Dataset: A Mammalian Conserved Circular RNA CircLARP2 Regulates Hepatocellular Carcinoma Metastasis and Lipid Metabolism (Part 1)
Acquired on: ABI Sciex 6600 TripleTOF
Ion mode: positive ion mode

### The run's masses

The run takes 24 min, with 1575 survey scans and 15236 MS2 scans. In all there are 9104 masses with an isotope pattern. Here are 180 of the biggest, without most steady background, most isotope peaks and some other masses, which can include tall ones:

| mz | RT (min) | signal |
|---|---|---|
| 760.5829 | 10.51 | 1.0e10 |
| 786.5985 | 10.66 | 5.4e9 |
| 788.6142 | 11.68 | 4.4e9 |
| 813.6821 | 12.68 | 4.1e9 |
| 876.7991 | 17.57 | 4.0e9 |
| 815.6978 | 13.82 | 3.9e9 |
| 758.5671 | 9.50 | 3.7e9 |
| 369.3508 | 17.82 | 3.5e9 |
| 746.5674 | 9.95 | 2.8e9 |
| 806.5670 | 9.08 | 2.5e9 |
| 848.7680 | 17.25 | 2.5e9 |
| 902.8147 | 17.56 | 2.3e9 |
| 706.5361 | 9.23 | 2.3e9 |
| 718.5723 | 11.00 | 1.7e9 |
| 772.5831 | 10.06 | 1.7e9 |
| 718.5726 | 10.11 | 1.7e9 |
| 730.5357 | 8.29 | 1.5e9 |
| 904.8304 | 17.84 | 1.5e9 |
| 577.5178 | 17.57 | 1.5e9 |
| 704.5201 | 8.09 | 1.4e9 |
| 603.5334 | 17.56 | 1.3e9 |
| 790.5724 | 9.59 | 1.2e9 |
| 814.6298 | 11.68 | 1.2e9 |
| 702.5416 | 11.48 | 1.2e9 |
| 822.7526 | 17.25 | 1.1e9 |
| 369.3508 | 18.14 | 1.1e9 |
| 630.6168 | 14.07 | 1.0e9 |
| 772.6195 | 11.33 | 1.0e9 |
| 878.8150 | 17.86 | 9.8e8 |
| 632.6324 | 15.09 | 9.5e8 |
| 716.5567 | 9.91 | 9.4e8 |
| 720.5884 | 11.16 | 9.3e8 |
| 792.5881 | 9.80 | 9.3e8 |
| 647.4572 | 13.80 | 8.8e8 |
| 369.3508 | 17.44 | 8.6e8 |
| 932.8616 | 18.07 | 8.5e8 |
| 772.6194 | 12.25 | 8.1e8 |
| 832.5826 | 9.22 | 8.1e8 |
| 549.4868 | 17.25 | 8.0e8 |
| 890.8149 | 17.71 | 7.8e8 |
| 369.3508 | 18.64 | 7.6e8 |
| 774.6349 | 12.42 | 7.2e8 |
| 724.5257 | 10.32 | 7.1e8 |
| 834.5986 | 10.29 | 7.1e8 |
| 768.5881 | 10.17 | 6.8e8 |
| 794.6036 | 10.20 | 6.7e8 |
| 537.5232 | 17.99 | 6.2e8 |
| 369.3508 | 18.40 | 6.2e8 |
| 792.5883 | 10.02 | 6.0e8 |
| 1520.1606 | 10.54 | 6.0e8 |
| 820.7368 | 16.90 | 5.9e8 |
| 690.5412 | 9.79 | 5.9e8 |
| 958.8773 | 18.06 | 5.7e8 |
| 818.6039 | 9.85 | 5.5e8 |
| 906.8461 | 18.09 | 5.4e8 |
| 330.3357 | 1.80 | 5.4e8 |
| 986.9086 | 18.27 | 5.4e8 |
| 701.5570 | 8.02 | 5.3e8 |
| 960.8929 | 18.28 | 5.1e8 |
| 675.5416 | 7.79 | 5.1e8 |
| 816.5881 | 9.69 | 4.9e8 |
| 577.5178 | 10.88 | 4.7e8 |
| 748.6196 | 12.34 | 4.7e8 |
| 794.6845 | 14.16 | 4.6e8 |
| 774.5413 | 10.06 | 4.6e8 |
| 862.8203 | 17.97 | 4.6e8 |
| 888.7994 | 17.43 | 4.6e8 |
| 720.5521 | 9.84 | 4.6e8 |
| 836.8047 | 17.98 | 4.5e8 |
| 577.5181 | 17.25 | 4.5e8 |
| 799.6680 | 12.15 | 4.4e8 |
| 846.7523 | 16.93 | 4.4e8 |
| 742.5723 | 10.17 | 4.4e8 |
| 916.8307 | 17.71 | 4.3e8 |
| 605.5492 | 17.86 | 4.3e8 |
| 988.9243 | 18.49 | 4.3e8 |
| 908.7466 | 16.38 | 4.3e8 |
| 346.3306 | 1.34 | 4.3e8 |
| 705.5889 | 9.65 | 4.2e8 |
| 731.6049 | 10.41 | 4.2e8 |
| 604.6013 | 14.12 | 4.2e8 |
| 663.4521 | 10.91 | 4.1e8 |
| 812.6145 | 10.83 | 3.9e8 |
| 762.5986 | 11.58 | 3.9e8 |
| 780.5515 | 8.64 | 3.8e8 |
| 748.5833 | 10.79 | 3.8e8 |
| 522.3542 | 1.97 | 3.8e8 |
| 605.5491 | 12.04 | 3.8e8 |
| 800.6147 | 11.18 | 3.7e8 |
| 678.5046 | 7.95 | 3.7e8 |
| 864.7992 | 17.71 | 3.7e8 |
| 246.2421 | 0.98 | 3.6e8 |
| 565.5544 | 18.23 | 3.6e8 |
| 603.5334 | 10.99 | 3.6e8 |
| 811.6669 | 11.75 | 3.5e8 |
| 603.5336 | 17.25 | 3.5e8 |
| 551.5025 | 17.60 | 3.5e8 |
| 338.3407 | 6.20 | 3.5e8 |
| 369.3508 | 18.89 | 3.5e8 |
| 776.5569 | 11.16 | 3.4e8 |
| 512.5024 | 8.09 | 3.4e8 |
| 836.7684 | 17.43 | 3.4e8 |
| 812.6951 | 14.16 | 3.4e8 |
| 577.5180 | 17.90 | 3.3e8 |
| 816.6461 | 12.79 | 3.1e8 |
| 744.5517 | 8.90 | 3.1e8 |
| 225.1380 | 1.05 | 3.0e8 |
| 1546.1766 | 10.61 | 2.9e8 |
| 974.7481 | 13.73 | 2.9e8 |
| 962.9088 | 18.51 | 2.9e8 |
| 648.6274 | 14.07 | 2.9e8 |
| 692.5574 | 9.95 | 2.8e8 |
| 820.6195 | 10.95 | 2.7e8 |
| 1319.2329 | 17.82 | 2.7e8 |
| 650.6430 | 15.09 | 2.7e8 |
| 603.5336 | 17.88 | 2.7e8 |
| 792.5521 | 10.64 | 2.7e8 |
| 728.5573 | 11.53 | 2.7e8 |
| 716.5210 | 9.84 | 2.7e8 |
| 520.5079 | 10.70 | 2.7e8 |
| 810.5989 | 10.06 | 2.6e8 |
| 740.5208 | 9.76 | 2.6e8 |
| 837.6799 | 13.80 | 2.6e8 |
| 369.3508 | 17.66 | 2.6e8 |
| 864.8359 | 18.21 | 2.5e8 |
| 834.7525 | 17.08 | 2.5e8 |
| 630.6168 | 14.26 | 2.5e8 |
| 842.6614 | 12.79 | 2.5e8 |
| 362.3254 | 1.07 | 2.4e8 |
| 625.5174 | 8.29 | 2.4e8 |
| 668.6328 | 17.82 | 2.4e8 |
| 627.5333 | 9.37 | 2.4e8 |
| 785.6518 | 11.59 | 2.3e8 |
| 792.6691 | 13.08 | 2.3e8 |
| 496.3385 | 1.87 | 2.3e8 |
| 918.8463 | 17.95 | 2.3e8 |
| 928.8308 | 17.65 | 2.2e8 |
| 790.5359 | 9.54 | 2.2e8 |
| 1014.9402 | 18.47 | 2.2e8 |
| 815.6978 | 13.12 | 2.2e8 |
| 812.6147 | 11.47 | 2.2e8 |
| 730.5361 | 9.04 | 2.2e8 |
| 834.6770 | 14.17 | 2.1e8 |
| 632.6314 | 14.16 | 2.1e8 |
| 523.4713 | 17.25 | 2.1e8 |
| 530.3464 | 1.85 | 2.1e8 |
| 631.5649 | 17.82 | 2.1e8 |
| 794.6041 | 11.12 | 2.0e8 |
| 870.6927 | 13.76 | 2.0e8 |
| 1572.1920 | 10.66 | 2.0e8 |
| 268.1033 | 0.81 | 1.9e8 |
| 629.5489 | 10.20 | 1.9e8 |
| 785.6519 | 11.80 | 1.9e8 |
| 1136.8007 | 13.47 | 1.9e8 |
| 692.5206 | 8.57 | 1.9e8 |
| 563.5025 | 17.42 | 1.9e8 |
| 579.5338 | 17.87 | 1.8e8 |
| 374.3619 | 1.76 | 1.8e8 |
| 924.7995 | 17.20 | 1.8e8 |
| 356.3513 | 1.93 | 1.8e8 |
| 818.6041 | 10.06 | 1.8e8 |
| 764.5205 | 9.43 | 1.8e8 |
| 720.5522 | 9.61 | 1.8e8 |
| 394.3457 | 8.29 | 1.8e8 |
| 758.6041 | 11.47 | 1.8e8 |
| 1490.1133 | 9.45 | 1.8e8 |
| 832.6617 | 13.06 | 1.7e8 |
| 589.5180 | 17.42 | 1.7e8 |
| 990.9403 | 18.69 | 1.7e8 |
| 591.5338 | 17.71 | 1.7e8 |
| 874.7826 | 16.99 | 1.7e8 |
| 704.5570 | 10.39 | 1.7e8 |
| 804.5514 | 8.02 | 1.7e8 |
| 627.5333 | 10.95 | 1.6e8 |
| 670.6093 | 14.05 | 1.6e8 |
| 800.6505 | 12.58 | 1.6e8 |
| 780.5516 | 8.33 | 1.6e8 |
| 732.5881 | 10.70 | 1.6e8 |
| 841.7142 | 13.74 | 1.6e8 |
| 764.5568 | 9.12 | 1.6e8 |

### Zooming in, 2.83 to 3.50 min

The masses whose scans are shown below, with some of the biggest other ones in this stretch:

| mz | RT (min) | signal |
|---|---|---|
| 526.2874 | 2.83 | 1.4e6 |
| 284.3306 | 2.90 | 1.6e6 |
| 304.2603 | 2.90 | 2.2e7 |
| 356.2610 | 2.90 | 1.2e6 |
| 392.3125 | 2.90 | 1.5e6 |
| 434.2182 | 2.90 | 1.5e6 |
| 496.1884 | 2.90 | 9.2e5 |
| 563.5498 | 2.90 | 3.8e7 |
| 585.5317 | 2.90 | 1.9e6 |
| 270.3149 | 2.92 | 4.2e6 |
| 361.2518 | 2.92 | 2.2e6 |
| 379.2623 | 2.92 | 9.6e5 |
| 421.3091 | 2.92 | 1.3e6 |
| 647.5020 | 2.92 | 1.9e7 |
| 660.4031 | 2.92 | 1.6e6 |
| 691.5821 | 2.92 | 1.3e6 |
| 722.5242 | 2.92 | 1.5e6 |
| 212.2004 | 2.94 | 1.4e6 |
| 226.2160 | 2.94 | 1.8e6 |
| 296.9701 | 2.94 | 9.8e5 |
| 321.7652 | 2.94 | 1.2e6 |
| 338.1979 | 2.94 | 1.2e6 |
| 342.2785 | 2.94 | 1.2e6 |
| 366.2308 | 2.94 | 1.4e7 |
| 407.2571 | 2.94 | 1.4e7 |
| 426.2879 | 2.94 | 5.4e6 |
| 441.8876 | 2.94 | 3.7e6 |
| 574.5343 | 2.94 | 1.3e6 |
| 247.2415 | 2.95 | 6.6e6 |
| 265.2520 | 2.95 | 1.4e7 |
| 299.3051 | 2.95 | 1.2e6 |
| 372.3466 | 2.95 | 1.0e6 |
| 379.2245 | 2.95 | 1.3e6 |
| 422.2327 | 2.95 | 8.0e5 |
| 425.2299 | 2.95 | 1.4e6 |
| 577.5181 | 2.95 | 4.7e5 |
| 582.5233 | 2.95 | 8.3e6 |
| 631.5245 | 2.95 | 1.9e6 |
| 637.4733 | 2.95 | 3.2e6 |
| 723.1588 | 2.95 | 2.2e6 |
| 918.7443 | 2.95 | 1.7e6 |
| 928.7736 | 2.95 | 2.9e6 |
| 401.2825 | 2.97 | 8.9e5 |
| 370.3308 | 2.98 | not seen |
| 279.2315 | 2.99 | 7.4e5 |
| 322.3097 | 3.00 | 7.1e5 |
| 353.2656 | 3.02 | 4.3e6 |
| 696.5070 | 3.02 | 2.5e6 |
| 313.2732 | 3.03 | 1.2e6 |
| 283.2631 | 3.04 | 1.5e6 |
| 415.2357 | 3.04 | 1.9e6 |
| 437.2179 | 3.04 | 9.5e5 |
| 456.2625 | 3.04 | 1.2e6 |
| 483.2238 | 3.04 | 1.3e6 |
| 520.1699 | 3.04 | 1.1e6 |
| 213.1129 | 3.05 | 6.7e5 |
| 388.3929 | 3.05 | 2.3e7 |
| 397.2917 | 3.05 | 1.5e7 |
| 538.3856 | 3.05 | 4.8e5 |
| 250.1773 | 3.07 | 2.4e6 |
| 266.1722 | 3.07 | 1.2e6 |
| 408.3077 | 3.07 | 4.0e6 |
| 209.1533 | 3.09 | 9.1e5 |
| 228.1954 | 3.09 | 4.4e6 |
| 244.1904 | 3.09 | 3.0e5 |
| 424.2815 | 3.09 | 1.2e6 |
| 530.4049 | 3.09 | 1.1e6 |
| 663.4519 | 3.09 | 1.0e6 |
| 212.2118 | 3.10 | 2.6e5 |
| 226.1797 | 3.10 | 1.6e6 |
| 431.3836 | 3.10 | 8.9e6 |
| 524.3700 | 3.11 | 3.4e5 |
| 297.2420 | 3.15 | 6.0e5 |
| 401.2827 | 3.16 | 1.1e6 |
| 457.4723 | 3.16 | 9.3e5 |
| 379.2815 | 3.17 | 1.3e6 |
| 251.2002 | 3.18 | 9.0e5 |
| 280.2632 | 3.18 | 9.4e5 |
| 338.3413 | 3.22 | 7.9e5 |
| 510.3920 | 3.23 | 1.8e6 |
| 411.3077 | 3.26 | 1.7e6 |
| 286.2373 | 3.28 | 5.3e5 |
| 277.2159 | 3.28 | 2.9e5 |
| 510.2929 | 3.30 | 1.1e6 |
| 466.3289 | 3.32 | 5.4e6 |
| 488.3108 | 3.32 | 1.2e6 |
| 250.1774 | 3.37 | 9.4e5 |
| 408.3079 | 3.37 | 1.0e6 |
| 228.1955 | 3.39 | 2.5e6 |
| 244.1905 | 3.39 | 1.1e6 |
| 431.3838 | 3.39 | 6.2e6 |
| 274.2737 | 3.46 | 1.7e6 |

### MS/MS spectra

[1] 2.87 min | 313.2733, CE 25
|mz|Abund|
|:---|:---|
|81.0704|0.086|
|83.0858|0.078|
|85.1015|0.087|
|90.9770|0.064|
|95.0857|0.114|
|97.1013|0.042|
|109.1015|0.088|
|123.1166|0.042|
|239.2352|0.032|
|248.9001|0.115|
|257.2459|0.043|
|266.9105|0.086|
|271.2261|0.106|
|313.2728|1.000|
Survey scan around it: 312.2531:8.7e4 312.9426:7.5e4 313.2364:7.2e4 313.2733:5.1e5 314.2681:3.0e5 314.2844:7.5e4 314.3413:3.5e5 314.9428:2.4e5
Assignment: Ion formula C19H37O3+; adduct and structure open.
Peaks: 81.0704 C6H9+ | 83.0858 C6H11+ | 85.1015 C6H13+ | 95.0857 C7H11+ | 97.1013 C7H13+ | 109.1015 C8H13+ | 123.1166 C9H15+ | 271.2261 C16H31O3+ loss of C3H6 | 313.2728 C19H37O3+ (precursor)

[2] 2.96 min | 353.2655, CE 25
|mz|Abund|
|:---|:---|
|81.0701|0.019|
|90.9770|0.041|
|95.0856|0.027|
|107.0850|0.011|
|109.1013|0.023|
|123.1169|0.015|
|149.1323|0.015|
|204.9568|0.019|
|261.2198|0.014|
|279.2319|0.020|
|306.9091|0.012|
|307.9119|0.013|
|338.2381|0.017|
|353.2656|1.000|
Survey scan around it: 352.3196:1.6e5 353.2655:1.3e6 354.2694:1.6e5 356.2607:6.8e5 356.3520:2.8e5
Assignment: By mass alone: 149.1323 C11H17+, 123.1169 C9H15+, 109.1013 C8H13+, 95.0856 C7H11+, 81.0701 C6H9+. No formula scored well. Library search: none.

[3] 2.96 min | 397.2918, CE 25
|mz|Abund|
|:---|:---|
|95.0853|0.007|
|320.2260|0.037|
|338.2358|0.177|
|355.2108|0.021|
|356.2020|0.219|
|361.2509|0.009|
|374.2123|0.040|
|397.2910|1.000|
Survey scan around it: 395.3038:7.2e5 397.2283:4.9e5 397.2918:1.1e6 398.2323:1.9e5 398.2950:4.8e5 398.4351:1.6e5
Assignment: Ion formula C21H42NaO5+; adduct and structure open. This ion alone may not settle the call.

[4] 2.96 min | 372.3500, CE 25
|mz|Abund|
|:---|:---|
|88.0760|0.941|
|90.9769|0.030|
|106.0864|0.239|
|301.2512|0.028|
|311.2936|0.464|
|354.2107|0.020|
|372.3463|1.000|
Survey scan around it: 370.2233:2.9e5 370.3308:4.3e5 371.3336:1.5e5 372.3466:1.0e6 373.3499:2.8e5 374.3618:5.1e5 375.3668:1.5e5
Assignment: By mass alone: 106.0864 C4H12NO2+, 88.0760 C4H10NO+. No formula scored well. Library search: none.

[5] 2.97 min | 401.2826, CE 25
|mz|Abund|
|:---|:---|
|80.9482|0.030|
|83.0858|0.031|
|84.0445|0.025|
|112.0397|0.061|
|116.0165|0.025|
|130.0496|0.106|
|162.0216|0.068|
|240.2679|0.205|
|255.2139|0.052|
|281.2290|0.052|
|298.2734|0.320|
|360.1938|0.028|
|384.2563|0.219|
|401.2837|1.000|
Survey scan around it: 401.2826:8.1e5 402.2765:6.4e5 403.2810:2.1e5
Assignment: C21H41N2O3S+; most likely C21H40N2O3S as [M+H]+. No structure assigned.
Peaks: 83.0858 C6H11+ | 84.0445 C4H6NO+ | 112.0397 C5H6NO2+ | 116.0165 C4H6NOS+ | 130.0496 C5H8NO3+ | 162.0216 C5H8NO3S+ | 240.2679 C16H34N+ | 255.2139 C16H31S+ | 281.2290 C18H33S+ | 298.2734 C18H36NO2+ | 384.2563 C21H38NO3S+ loss of NH3 | 401.2837 C21H41N2O3S+ (precursor)
Possible structures for C21H40N2O3S [M+H]+ (probability): CCCCCCCCCCCCCCCC1NC(C(=O)NCC(=O)O)CS1 (in silico), p=0.21 | something else, p=0.79

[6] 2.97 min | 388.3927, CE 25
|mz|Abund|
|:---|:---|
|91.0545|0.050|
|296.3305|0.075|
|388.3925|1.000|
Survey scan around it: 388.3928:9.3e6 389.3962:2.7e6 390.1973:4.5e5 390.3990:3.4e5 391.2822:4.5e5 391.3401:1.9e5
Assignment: N-Benzyldimethylstearyl ammonium, CCCCCCCCCCCCCCCCCC[N+](C)(C)Cc1ccccc1 or a close isomer (C27H50N, [M]+).
Peaks: 91.0545 C7H7+ | 296.3305 C20H42N+ loss of C7H8 | 388.3925 C27H50N+ (precursor)

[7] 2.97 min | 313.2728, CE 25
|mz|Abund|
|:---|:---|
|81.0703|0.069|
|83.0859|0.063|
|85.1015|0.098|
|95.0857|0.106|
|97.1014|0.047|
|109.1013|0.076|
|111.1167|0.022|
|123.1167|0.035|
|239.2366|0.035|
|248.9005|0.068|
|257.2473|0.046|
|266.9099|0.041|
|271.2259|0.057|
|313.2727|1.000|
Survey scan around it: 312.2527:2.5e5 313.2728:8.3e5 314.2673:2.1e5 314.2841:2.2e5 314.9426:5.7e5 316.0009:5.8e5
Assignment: Probably MG 16:0, C19H38O4, as [M+H-H2O]+.
Peaks: 81.0703 C6H9+ | 83.0859 C6H11+ | 85.1015 C6H13+ | 95.0857 C7H11+ | 97.1014 C7H13+ | 109.1013 C8H13+ | 111.1167 C8H15+ | 123.1167 C9H15+ | 239.2366 C16H31O+ loss of C3H6O2 | 257.2473 C16H33O2+ loss of C3H4O | 313.2727 C19H37O3+ (precursor)

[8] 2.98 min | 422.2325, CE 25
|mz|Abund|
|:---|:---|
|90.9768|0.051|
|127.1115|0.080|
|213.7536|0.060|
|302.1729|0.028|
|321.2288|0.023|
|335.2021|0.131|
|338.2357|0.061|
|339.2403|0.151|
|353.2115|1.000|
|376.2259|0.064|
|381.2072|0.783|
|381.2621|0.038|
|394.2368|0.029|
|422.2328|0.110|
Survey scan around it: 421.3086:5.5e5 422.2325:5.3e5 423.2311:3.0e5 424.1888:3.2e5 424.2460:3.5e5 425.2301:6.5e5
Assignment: By mass alone: 127.1115 C8H15O+. Tentative formulas, best first: C21H37NNaO4S+ 0.09. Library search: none.

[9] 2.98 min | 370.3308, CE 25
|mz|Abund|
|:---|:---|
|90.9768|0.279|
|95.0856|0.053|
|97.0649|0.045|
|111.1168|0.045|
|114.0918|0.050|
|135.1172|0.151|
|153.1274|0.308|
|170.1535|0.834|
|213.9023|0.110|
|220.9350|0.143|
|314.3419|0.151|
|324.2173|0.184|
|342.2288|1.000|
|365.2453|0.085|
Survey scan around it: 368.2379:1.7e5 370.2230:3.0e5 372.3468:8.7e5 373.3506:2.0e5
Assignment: Ion formula probably C22H44NO3+.

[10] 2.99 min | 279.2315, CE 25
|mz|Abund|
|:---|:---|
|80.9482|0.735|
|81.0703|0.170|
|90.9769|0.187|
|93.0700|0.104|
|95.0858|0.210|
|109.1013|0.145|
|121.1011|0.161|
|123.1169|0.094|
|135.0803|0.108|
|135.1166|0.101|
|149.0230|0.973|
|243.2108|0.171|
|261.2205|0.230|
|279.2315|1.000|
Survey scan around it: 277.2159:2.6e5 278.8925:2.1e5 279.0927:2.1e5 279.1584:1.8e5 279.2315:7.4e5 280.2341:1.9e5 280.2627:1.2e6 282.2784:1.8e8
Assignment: Ion formula C18H31O2+; adduct and structure open.

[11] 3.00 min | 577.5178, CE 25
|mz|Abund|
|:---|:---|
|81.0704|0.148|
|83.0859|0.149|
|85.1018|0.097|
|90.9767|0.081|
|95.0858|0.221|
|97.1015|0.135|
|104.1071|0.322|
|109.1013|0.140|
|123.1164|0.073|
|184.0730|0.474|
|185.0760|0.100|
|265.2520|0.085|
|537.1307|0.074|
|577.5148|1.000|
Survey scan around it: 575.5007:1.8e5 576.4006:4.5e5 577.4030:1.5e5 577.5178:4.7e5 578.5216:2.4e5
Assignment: By mass alone: 109.1013 C8H13+, 104.1071 C5H14NO+, 97.1015 C7H13+, 95.0858 C7H11+, 83.0859 C6H11+, 81.0704 C6H9+. Possible markers: 104.1071 (choline). No formula scored well. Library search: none.

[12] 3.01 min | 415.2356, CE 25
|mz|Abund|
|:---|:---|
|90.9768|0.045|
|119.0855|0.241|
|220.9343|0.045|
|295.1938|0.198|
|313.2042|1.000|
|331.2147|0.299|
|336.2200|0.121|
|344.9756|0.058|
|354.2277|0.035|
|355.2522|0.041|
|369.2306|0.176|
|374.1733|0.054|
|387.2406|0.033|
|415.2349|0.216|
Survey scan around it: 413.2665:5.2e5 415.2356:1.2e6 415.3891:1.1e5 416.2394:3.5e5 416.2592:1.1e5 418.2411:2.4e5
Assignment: Mass differences fit CH2O2 to 369.2306. By mass alone: 119.0855 C9H11+. No formula scored well. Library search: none.

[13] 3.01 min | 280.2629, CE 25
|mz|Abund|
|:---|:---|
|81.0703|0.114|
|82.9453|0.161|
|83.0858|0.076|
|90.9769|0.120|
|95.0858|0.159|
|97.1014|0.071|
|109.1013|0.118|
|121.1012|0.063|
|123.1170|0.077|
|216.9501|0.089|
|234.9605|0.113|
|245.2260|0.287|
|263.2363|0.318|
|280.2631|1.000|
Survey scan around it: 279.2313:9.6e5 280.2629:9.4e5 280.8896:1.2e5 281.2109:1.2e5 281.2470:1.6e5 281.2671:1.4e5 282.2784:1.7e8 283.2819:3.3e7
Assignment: Ion formula C18H34NO+; adduct and structure open. May be an in-source fragment.
Peaks: 81.0703 C6H9+ | 83.0858 C6H11+ | 95.0858 C7H11+ | 97.1014 C7H13+ | 109.1013 C8H13+ | 121.1012 C9H13+ | 123.1170 C9H15+ | 245.2260 C18H29+ loss of H2O + NH3 | 263.2363 C18H31O+ loss of NH3 | 280.2631 C18H34NO+ (precursor)

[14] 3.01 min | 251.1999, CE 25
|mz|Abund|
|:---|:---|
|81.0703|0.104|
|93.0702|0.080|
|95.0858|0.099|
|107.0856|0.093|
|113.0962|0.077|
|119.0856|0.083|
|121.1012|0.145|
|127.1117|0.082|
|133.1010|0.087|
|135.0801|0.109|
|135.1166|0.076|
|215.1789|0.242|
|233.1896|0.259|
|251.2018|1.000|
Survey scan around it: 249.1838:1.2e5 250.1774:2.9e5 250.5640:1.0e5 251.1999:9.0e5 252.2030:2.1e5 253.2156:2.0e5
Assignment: Ion formula C16H27O2+; adduct and structure open.
Peaks: 81.0703 C6H9+ | 93.0702 C7H9+ | 95.0858 C7H11+ | 107.0856 C8H11+ | 113.0962 C7H13O+ | 119.0856 C9H11+ | 121.1012 C9H13+ | 127.1117 C8H15O+ | 133.1010 C10H13+ | 135.0801 C9H11O+ | 135.1166 C10H15+ | 215.1789 C16H23+ loss of 2 H2O | 233.1896 C16H25O+ loss of H2O | 251.2018 C16H27O2+ (precursor)

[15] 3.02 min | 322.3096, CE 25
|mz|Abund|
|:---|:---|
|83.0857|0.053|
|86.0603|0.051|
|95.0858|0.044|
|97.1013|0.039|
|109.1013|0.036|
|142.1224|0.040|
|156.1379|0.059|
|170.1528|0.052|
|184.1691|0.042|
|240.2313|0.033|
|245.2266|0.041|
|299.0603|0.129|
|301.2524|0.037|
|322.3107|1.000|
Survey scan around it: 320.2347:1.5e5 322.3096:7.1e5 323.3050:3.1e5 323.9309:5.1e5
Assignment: Ion formula probably C21H40NO+.
Peaks: 83.0857 C6H11+ | 86.0603 C4H8NO+ | 95.0858 C7H11+ | 97.1013 C7H13+ | 109.1013 C8H13+ | 142.1224 C8H16NO+ | 156.1379 C9H18NO+ | 184.1691 C11H22NO+ | 245.2266 C18H29+ | 322.3107 C21H40NO+ (precursor)
Possible structures for C21H39NO [M+H]+ (probability): N-propan-2-yloctadeca-9,12-dienamide, CCCCCC=CCC=CCCCCCCCC(=O)NC(C)C, p=0.06 | N-propyloctadeca-9,12-dienamide, CCCCCC=CCC=CCCCCCCCC(=O)NCCC, p=0.04 | something else, p=0.90

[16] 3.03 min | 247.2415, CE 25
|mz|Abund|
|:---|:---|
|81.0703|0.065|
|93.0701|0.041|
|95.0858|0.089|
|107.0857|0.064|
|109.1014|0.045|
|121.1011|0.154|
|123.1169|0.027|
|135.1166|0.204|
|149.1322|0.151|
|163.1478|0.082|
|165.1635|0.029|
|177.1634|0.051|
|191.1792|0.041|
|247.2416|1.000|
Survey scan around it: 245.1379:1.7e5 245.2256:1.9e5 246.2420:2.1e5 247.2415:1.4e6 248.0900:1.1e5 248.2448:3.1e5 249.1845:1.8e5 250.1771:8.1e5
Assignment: Ion formula C18H31+; adduct and structure open. May be an in-source fragment.
Peaks: 81.0703 C6H9+ | 93.0701 C7H9+ | 95.0858 C7H11+ | 107.0857 C8H11+ | 109.1014 C8H13+ | 121.1011 C9H13+ | 123.1169 C9H15+ | 135.1166 C10H15+ | 149.1322 C11H17+ loss of C7H14 | 163.1478 C12H19+ loss of C6H12 | 165.1635 C12H21+ loss of C6H10 | 177.1634 C13H21+ loss of C5H10 | 191.1792 C14H23+ loss of C4H8 | 247.2416 C18H31+ (precursor)

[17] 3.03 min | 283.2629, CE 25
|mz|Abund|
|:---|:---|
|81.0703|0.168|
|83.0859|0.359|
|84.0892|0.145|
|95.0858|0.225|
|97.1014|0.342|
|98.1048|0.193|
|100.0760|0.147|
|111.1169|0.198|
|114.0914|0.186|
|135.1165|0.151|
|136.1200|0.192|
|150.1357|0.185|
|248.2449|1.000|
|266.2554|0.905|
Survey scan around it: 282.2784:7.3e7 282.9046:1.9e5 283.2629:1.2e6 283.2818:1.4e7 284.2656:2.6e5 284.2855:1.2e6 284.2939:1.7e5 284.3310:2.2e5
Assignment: Ion formula probably C18H35O2+. This ion alone may not settle the call. The spectrum may be mixed.

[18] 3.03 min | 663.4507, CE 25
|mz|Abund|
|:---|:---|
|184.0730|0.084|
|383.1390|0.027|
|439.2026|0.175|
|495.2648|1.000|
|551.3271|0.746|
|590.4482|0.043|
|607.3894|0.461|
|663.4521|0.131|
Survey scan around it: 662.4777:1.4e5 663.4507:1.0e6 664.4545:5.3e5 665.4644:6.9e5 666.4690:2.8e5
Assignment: [M+H]+, C42H63O4P, CC(C)(C)c1ccc(OP(=O)(Oc2ccc(C(C)(C)C)cc2C(C)(C)C)Oc2ccc(C(C)(C)C)cc2C(C)(C)C)c(C(C)(C)C)c1, Tris(2,4-di-tert-butylphenyl)phosphate [level 2] No standard was run, so an isomer is possible.
Peaks: 439.2026 C26H32O4P+ | 495.2648 C30H40O4P+ | 663.4521 C42H64O4P+ (precursor)

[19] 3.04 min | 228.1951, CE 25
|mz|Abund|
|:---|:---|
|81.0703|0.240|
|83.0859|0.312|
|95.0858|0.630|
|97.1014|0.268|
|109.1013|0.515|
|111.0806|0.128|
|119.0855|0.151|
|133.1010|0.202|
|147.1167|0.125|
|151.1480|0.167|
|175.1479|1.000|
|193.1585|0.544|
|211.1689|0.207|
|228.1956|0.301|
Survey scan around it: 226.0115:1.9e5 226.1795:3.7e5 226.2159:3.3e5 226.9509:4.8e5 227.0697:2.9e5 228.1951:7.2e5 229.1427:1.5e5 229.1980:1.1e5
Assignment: Ion formula C13H26NO2+; adduct and structure open. Likely class: Fatty Acyls.
Peaks: 81.0703 C6H9+ | 83.0859 C6H11+ | 95.0858 C7H11+ | 97.1014 C7H13+ | 109.1013 C8H13+ | 111.0806 C7H11O+ | 119.0855 C9H11+ | 133.1010 C10H13+ | 147.1167 C11H15+ | 151.1480 C11H19+ loss of C2H7NO2 | 175.1479 C13H19+ loss of 2 H2O + NH3 | 193.1585 C13H21O+ loss of H2O + NH3 | 211.1689 C13H23O2+ loss of NH3 | 228.1956 C13H26NO2+ (precursor)

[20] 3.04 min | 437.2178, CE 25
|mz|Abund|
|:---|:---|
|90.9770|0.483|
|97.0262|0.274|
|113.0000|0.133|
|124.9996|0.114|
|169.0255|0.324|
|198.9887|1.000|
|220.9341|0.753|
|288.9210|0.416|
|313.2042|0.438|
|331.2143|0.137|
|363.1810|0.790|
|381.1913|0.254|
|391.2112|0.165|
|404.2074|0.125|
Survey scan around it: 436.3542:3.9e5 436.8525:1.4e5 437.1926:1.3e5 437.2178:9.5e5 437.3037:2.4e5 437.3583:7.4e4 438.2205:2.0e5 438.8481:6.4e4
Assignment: No formula scored well. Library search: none.

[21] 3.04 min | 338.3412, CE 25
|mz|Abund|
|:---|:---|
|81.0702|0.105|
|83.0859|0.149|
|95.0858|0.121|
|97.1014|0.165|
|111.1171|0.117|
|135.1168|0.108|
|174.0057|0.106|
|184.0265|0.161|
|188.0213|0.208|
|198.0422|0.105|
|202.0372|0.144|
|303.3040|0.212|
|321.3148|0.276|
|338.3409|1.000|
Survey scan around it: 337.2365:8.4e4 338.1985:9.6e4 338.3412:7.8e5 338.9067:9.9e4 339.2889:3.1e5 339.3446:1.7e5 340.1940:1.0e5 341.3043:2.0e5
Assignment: Probably FA 22:1 amide, C22H43NO, as [M+H]+.
Peaks: 81.0702 C6H9+ | 83.0859 C6H11+ | 95.0858 C7H11+ | 97.1014 C7H13+ | 111.1171 C8H15+ | 135.1168 C10H15+ | 303.3040 C22H39+ loss of H2O + NH3 | 321.3148 C22H41O+ loss of NH3 | 338.3409 C22H44NO+ (precursor)

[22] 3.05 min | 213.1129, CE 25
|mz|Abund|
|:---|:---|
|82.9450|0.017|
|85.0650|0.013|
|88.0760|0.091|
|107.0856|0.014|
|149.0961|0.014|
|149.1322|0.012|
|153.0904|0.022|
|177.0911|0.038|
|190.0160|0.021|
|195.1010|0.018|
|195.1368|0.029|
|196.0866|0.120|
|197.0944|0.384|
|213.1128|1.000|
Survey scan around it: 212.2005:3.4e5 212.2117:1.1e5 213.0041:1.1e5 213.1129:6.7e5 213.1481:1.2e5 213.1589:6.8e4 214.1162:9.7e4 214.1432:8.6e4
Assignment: C12H13N4+; most likely C12H12N4 as [M+H]+. No structure assigned.
Peaks: 196.0866 C12H10N3+ loss of NH3 | 197.0944 C12H11N3+• | 213.1128 C12H13N4+ (precursor)
Possible structures for C12H12N4 [M+H]+ (probability): carbazole-3,6,9-triamine, Nc1ccc2c(c1)c1cc(N)ccc1n2N, p=0.13 | carbazole-2,7,9-triamine, Nc1ccc2c3ccc(N)cc3n(N)c2c1, p=0.10 | 5,10-dihydrophenazine-2,8-diamine, Nc1ccc2c(c1)Nc1cc(N)ccc1N2, p=0.05 | biphenylene-2,3,6,7-tetramine, Nc1cc2c(cc1N)-c1cc(N)c(N)cc1-2, p=0.05 | something else, p=0.67

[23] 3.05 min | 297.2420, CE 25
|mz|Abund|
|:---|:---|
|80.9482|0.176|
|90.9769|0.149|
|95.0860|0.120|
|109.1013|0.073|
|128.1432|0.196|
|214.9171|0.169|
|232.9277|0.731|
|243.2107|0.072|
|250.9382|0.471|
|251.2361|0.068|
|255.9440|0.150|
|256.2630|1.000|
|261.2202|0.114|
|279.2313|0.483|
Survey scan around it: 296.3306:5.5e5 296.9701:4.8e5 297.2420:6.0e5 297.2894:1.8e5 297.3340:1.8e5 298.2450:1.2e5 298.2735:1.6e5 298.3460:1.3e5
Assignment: Ion formula probably C18H33O3+. This ion alone may not settle the call. Much of the strong signal is not assigned to this ion. The spectrum may be mixed.

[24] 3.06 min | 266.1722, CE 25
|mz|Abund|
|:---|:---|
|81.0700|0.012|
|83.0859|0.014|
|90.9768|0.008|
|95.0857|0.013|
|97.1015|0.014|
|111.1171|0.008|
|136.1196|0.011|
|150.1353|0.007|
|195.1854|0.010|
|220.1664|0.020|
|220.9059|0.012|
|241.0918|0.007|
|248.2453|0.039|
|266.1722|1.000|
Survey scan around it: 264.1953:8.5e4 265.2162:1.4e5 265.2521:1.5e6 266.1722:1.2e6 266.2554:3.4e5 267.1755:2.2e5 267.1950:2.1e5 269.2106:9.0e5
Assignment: Ion formula probably C13H25NNaO3+. This scan alone may not settle the call.

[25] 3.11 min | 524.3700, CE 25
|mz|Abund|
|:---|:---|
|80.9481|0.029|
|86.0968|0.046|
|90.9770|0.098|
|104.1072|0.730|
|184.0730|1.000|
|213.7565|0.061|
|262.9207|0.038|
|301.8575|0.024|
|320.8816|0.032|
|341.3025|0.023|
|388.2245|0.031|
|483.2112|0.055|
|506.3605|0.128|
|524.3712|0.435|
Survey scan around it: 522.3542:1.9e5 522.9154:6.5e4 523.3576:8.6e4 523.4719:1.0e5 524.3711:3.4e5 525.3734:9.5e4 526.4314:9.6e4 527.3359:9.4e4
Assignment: [M+H]+ of LPC 18:0, C26H54NO7P (rule-based lipid annotation).
Peaks: 86.0968 C5H12N+ | 104.1072 C5H14NO+ | 184.0730 C5H15NO4P+ | 506.3605 C26H53NO6P+ loss of H2O | 524.3712 C26H55NO7P+ (precursor)

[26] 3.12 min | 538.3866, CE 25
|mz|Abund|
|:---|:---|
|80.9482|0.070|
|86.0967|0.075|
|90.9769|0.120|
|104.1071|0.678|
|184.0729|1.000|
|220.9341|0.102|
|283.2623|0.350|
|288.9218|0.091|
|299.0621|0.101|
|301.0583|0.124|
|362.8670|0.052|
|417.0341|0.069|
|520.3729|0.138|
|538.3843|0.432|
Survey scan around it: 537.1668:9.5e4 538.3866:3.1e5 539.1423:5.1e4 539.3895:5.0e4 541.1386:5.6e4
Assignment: Level 3: LPC 19:0 | C27H56NO7P | [M+H]+. The spectrum gives chain length, not branching or attachment site.
Peaks: 86.0967 C5H12N+ | 104.1071 C5H14NO+ | 184.0729 C5H15NO4P+ | 538.3843 C27H57NO7P+ (precursor)

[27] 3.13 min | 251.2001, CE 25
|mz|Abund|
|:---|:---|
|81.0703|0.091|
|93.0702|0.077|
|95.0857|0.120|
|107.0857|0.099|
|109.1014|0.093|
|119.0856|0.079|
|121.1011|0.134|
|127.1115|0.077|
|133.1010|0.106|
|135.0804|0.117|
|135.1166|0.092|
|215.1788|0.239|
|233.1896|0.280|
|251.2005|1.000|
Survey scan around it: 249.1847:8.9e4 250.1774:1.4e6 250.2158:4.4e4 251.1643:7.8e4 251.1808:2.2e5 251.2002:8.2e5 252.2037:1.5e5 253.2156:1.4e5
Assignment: Ion formula C16H27O2+; adduct and structure open.
Peaks: 81.0703 C6H9+ | 93.0702 C7H9+ | 95.0857 C7H11+ | 107.0857 C8H11+ | 109.1014 C8H13+ | 119.0856 C9H11+ | 121.1011 C9H13+ | 127.1115 C8H15O+ | 133.1010 C10H13+ | 135.0804 C9H11O+ | 135.1166 C10H15+ | 215.1788 C16H23+ loss of 2 H2O | 233.1896 C16H25O+ loss of H2O | 251.2005 C16H27O2+ (precursor)

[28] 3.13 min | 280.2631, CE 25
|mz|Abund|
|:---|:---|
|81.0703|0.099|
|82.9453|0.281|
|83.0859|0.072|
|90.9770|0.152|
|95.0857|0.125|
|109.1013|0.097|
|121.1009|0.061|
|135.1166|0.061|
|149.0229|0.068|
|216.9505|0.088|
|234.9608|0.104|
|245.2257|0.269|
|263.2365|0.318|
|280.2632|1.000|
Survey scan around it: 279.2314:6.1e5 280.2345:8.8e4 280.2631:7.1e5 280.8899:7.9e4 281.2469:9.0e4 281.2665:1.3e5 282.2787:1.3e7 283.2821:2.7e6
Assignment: Ion formula C18H34NO+; adduct and structure open. May be an in-source fragment.
Peaks: 81.0703 C6H9+ | 83.0859 C6H11+ | 95.0857 C7H11+ | 109.1013 C8H13+ | 121.1009 C9H13+ | 135.1166 C10H15+ | 245.2257 C18H29+ loss of H2O + NH3 | 263.2365 C18H31O+ loss of NH3 | 280.2632 C18H34NO+ (precursor)

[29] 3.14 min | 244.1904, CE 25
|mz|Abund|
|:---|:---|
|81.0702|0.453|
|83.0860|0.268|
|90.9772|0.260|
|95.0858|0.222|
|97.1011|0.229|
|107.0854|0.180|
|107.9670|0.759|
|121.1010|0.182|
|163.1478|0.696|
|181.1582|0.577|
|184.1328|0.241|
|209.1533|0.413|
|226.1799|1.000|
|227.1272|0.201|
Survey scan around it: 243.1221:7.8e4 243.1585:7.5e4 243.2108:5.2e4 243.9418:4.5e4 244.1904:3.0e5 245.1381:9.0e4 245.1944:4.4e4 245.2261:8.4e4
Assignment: C13H26NO3+; most likely C13H25NO3 as [M+H]+. No structure assigned.
Peaks: 81.0702 C6H9+ | 83.0860 C6H11+ | 95.0858 C7H11+ | 97.1011 C7H13+ | 107.0854 C8H11+ | 121.1010 C9H13+ | 163.1478 C12H19+ | 181.1582 C12H21O+ loss of CH5NO2 | 184.1328 C10H18NO2+ loss of C3H8O | 209.1533 C13H21O2+ loss of H2O + NH3 | 226.1799 C13H24NO2+ loss of H2O
Possible structures for C13H25NO3 [M+H]+ (probability): 13-amino-13-oxotridecanoic acid, NC(=O)CCCCCCCCCCCC(=O)O (in silico), p=0.12 | something else, p=0.88

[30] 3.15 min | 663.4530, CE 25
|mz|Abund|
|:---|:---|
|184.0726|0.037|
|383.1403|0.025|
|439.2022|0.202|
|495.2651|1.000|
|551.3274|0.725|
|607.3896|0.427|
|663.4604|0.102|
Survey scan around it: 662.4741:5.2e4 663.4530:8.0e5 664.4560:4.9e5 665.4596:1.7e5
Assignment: Neutral formula C42H63O4P ([M+H]+); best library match Tris(2,4-di-tert-butylphenyl)phosphate, SMILES CC(C)(C)c1cc(C(C)(C)C)ccc1OP(=O)(Oc1ccc(C(C)(C)C)cc1C(C)(C)C)Oc1ccc(C(C)(C)C)cc1C(C)(C)C.
Peaks: 383.1403 C22H24O4P+ | 495.2651 C30H40O4P+ | 551.3274 C34H48O4P+ | 607.3896 C38H56O4P+ loss of C4H8 | 663.4604 C42H64O4P+ (precursor)

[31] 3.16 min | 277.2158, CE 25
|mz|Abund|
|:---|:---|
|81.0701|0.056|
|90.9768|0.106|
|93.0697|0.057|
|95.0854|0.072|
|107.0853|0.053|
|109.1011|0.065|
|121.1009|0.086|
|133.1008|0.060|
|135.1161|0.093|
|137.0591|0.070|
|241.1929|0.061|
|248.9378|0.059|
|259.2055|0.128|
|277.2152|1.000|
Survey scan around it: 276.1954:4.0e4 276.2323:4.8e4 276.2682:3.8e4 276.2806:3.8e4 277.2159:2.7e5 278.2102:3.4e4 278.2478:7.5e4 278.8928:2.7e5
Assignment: Ion formula C18H29O2+; adduct and structure open.
Peaks: 81.0701 C6H9+ | 93.0697 C7H9+ | 95.0854 C7H11+ | 107.0853 C8H11+ | 109.1011 C8H13+ | 121.1009 C9H13+ | 133.1008 C10H13+ | 135.1161 C10H15+ | 137.0591 C8H9O2+ | 259.2055 C18H27O+ loss of H2O | 277.2152 C18H29O2+ (precursor)

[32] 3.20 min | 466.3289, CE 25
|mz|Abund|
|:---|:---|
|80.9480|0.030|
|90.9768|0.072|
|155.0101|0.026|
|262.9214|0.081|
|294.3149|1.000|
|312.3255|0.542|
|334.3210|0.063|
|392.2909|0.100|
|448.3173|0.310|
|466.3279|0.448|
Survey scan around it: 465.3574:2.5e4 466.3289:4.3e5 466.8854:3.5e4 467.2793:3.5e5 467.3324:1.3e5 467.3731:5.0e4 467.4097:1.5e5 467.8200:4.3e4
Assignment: C23H49NO6P+; most likely C23H48NO6P as [M+H]+. No structure assigned.
Peaks: 294.3149 C20H40N+ | 312.3255 C20H42NO+ | 466.3279 C23H49NO6P+ (precursor)

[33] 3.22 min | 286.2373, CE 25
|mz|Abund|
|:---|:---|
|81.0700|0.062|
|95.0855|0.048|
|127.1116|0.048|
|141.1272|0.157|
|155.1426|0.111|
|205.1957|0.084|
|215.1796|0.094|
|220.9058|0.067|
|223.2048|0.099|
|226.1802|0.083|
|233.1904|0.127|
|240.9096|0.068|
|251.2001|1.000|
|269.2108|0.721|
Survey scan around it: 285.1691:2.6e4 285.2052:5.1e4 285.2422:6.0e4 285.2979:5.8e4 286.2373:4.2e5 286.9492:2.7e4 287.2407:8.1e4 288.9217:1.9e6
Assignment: C16H32NO3+; most likely C16H28O3 as [M+NH4]+. No structure assigned.
Peaks: 81.0700 C6H9+ | 95.0855 C7H11+ | 127.1116 C8H15O+ | 141.1272 C9H17O+ | 155.1426 C10H19O+ | 205.1957 C15H25+ | 215.1796 C16H23+ | 226.1802 C13H24NO2+ loss of C3H8O | 233.1904 C16H25O+ loss of 2 H2O + NH3 | 251.2001 C16H27O2+ loss of H2O + NH3 | 269.2108 C16H29O3+ loss of NH3

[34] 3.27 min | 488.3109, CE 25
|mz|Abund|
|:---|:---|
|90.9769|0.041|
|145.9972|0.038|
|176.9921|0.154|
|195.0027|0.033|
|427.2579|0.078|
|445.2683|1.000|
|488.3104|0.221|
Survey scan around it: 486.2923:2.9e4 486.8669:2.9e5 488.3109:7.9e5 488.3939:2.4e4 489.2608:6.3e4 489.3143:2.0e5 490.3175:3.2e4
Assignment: Comes out with scan 32, and together they fit one molecule, C23H48NO6P, as [M+H]+ there and [M+Na]+ here. Probably LPE O-18:1, C23H48NO6P, as [M+Na]+.
Peaks: 176.9921 C3H7NaO5P+ | 427.2579 C21H41NaO5P+ loss of C2H7NO | 445.2683 C21H43NaO6P+ loss of C2H5N | 488.3104 C23H48NNaO6P+ (precursor)

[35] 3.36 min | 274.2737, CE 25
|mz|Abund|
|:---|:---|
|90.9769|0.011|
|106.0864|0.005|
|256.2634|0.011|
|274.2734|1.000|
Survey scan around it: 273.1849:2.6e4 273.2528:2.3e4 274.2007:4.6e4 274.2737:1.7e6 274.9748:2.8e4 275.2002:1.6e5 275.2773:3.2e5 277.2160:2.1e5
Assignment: Ion formula C16H36NO2+; adduct and structure open.
Peaks: 106.0864 C4H12NO2+ | 256.2634 C16H34NO+ loss of H2O | 274.2734 C16H36NO2+ (precursor)

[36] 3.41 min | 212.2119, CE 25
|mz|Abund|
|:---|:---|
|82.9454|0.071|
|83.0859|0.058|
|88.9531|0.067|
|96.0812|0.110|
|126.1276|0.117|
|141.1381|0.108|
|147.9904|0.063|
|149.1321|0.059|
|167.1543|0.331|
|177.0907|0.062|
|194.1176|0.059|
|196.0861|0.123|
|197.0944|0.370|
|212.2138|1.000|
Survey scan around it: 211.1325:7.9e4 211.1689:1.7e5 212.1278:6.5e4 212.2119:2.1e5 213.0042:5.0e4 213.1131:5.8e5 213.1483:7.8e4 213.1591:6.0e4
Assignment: Ion formula probably C12H26N3+. The call may need more than this one scan.

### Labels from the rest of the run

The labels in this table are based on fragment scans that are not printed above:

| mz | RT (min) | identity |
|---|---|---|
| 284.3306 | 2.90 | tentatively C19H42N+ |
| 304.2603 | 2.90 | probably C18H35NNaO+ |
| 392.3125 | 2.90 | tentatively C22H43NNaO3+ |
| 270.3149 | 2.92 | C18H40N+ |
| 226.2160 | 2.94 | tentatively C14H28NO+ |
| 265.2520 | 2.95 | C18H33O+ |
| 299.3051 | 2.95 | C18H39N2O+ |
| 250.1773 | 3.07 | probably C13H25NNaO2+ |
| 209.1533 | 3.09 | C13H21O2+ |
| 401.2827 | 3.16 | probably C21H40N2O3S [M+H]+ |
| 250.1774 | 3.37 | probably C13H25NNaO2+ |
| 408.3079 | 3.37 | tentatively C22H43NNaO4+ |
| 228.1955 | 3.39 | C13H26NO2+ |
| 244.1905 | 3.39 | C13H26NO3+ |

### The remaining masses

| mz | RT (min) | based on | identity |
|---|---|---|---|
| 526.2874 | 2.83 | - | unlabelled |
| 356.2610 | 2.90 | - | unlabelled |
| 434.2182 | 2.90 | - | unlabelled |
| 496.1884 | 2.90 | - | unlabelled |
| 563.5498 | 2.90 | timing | probably [2M+H]+ of the molecule that gives 304.2603 (C18H35NO) |
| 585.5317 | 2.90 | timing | probably [2M+Na]+ of the molecule that gives 304.2603 (C18H35NO) |
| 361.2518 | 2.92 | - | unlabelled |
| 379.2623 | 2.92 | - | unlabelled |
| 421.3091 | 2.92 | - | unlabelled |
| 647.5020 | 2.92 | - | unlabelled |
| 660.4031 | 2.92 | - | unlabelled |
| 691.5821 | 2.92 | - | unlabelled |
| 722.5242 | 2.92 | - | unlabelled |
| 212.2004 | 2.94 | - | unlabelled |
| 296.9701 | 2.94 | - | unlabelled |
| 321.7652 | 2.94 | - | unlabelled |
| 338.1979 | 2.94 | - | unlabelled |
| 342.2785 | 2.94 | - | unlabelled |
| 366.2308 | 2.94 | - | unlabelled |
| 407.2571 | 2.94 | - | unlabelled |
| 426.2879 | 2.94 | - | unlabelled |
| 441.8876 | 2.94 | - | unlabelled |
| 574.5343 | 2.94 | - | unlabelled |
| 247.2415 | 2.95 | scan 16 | C18H31+ |
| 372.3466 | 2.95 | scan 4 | unlabelled |
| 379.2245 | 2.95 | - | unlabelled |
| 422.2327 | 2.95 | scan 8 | unlabelled |
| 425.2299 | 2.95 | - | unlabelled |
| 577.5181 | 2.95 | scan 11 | unlabelled |
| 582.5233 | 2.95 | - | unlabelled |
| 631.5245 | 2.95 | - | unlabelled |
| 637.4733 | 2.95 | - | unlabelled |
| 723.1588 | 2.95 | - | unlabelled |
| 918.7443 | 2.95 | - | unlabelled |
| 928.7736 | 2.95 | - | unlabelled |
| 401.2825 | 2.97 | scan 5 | probably C21H40N2O3S [M+H]+ |
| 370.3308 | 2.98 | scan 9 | tentatively C22H44NO3+ (not in the survey scan, so doubtful) |
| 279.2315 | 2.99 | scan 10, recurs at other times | probably C18H31O2+ (perhaps background, or a peak's tail) |
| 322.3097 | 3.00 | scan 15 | tentatively C21H40NO+ |
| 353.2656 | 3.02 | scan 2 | unlabelled |
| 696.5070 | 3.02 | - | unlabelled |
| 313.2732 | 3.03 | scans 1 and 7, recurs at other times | likely MG 16:0, C19H38O4 [M+H-H2O]+ (perhaps background, or a peak's tail) |
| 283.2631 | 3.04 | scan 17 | tentatively C18H35O2+ (the spectrum may be mixed) |
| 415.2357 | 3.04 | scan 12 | unlabelled |
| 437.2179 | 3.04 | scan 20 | unlabelled |
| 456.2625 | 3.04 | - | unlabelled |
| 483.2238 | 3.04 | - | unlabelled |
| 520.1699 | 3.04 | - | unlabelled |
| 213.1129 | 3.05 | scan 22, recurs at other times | probably C12H12N4 [M+H]+ (perhaps background, or a peak's tail) |
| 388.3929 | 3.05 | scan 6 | N-Benzyldimethylstearyl ammonium or an isomer, C27H50N [M]+, usually a lab contaminant |
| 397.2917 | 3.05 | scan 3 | probably C21H42NaO5+ |
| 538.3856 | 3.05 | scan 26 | LPC 19:0, C27H56NO7P [M+H]+ |
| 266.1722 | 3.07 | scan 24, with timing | probably [M+Na]+ of the molecule that gives 244.1904 (C13H25NO3) |
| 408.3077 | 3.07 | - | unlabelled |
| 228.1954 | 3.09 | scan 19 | C13H26NO2+ |
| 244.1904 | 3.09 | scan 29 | probably C13H25NO3 [M+H]+ |
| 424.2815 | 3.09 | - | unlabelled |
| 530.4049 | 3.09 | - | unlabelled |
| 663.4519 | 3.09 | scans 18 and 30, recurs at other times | putatively Tris(2,4-di-tert-butylphenyl)phosphate, C42H63O4P [M+H]+, usually a lab contaminant (perhaps background, or a peak's tail) |
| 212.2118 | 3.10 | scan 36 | tentatively C12H26N3+ |
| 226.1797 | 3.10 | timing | probably [M+H-H2O]+ of the molecule that gives 244.1904 (C13H25NO3) |
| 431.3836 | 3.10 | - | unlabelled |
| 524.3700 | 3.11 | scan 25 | LPC 18:0, C26H54NO7P [M+H]+ |
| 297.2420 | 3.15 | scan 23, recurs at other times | tentatively C18H33O3+ (the spectrum may be mixed) (perhaps background, or a peak's tail) |
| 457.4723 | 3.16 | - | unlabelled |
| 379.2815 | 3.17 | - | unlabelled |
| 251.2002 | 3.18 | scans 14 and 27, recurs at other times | C16H27O2+ (perhaps background, or a peak's tail) |
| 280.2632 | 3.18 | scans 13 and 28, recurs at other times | C18H34NO+ (perhaps background, or a peak's tail) |
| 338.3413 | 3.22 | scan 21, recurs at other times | likely FA 22:1 amide, C22H43NO [M+H]+, usually a lab contaminant (perhaps background, or a peak's tail) |
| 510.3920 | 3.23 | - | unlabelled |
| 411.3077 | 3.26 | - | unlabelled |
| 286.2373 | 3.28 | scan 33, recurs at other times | probably C16H28O3 [M+NH4]+ (perhaps background, or a peak's tail) |
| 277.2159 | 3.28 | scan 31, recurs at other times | C18H29O2+ (perhaps background, or a peak's tail) |
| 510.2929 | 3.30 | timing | probably [M+2Na-H]+ of the molecule that gives 488.3108 (likely LPE O-18:1) |
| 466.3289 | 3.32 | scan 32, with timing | probably [M+H]+ of the molecule that gives 488.3108 (likely LPE O-18:1) |
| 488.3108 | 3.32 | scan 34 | likely LPE O-18:1, C23H48NO6P [M+Na]+ |
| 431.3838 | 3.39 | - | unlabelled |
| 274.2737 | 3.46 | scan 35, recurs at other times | C16H36NO2+ (perhaps background, or a peak's tail) |

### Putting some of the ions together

- At 2.90 min, 3 masses probably come from one molecule, C18H35NO: 304.2603 [M+Na]+, 563.5498 [2M+H]+ and 585.5317 [2M+Na]+.
- At 3.09 min, 3 masses probably come from one molecule, C13H25NO3: 244.1904 [M+H]+, 266.1722 [M+Na]+ and 226.1797 [M+H-H2O]+.
- At 3.32 min, 3 masses probably come from one molecule, likely LPE O-18:1 (C23H48NO6P): 488.3108 [M+Na]+, 466.3289 [M+H]+ and 510.2929 [M+2Na-H]+.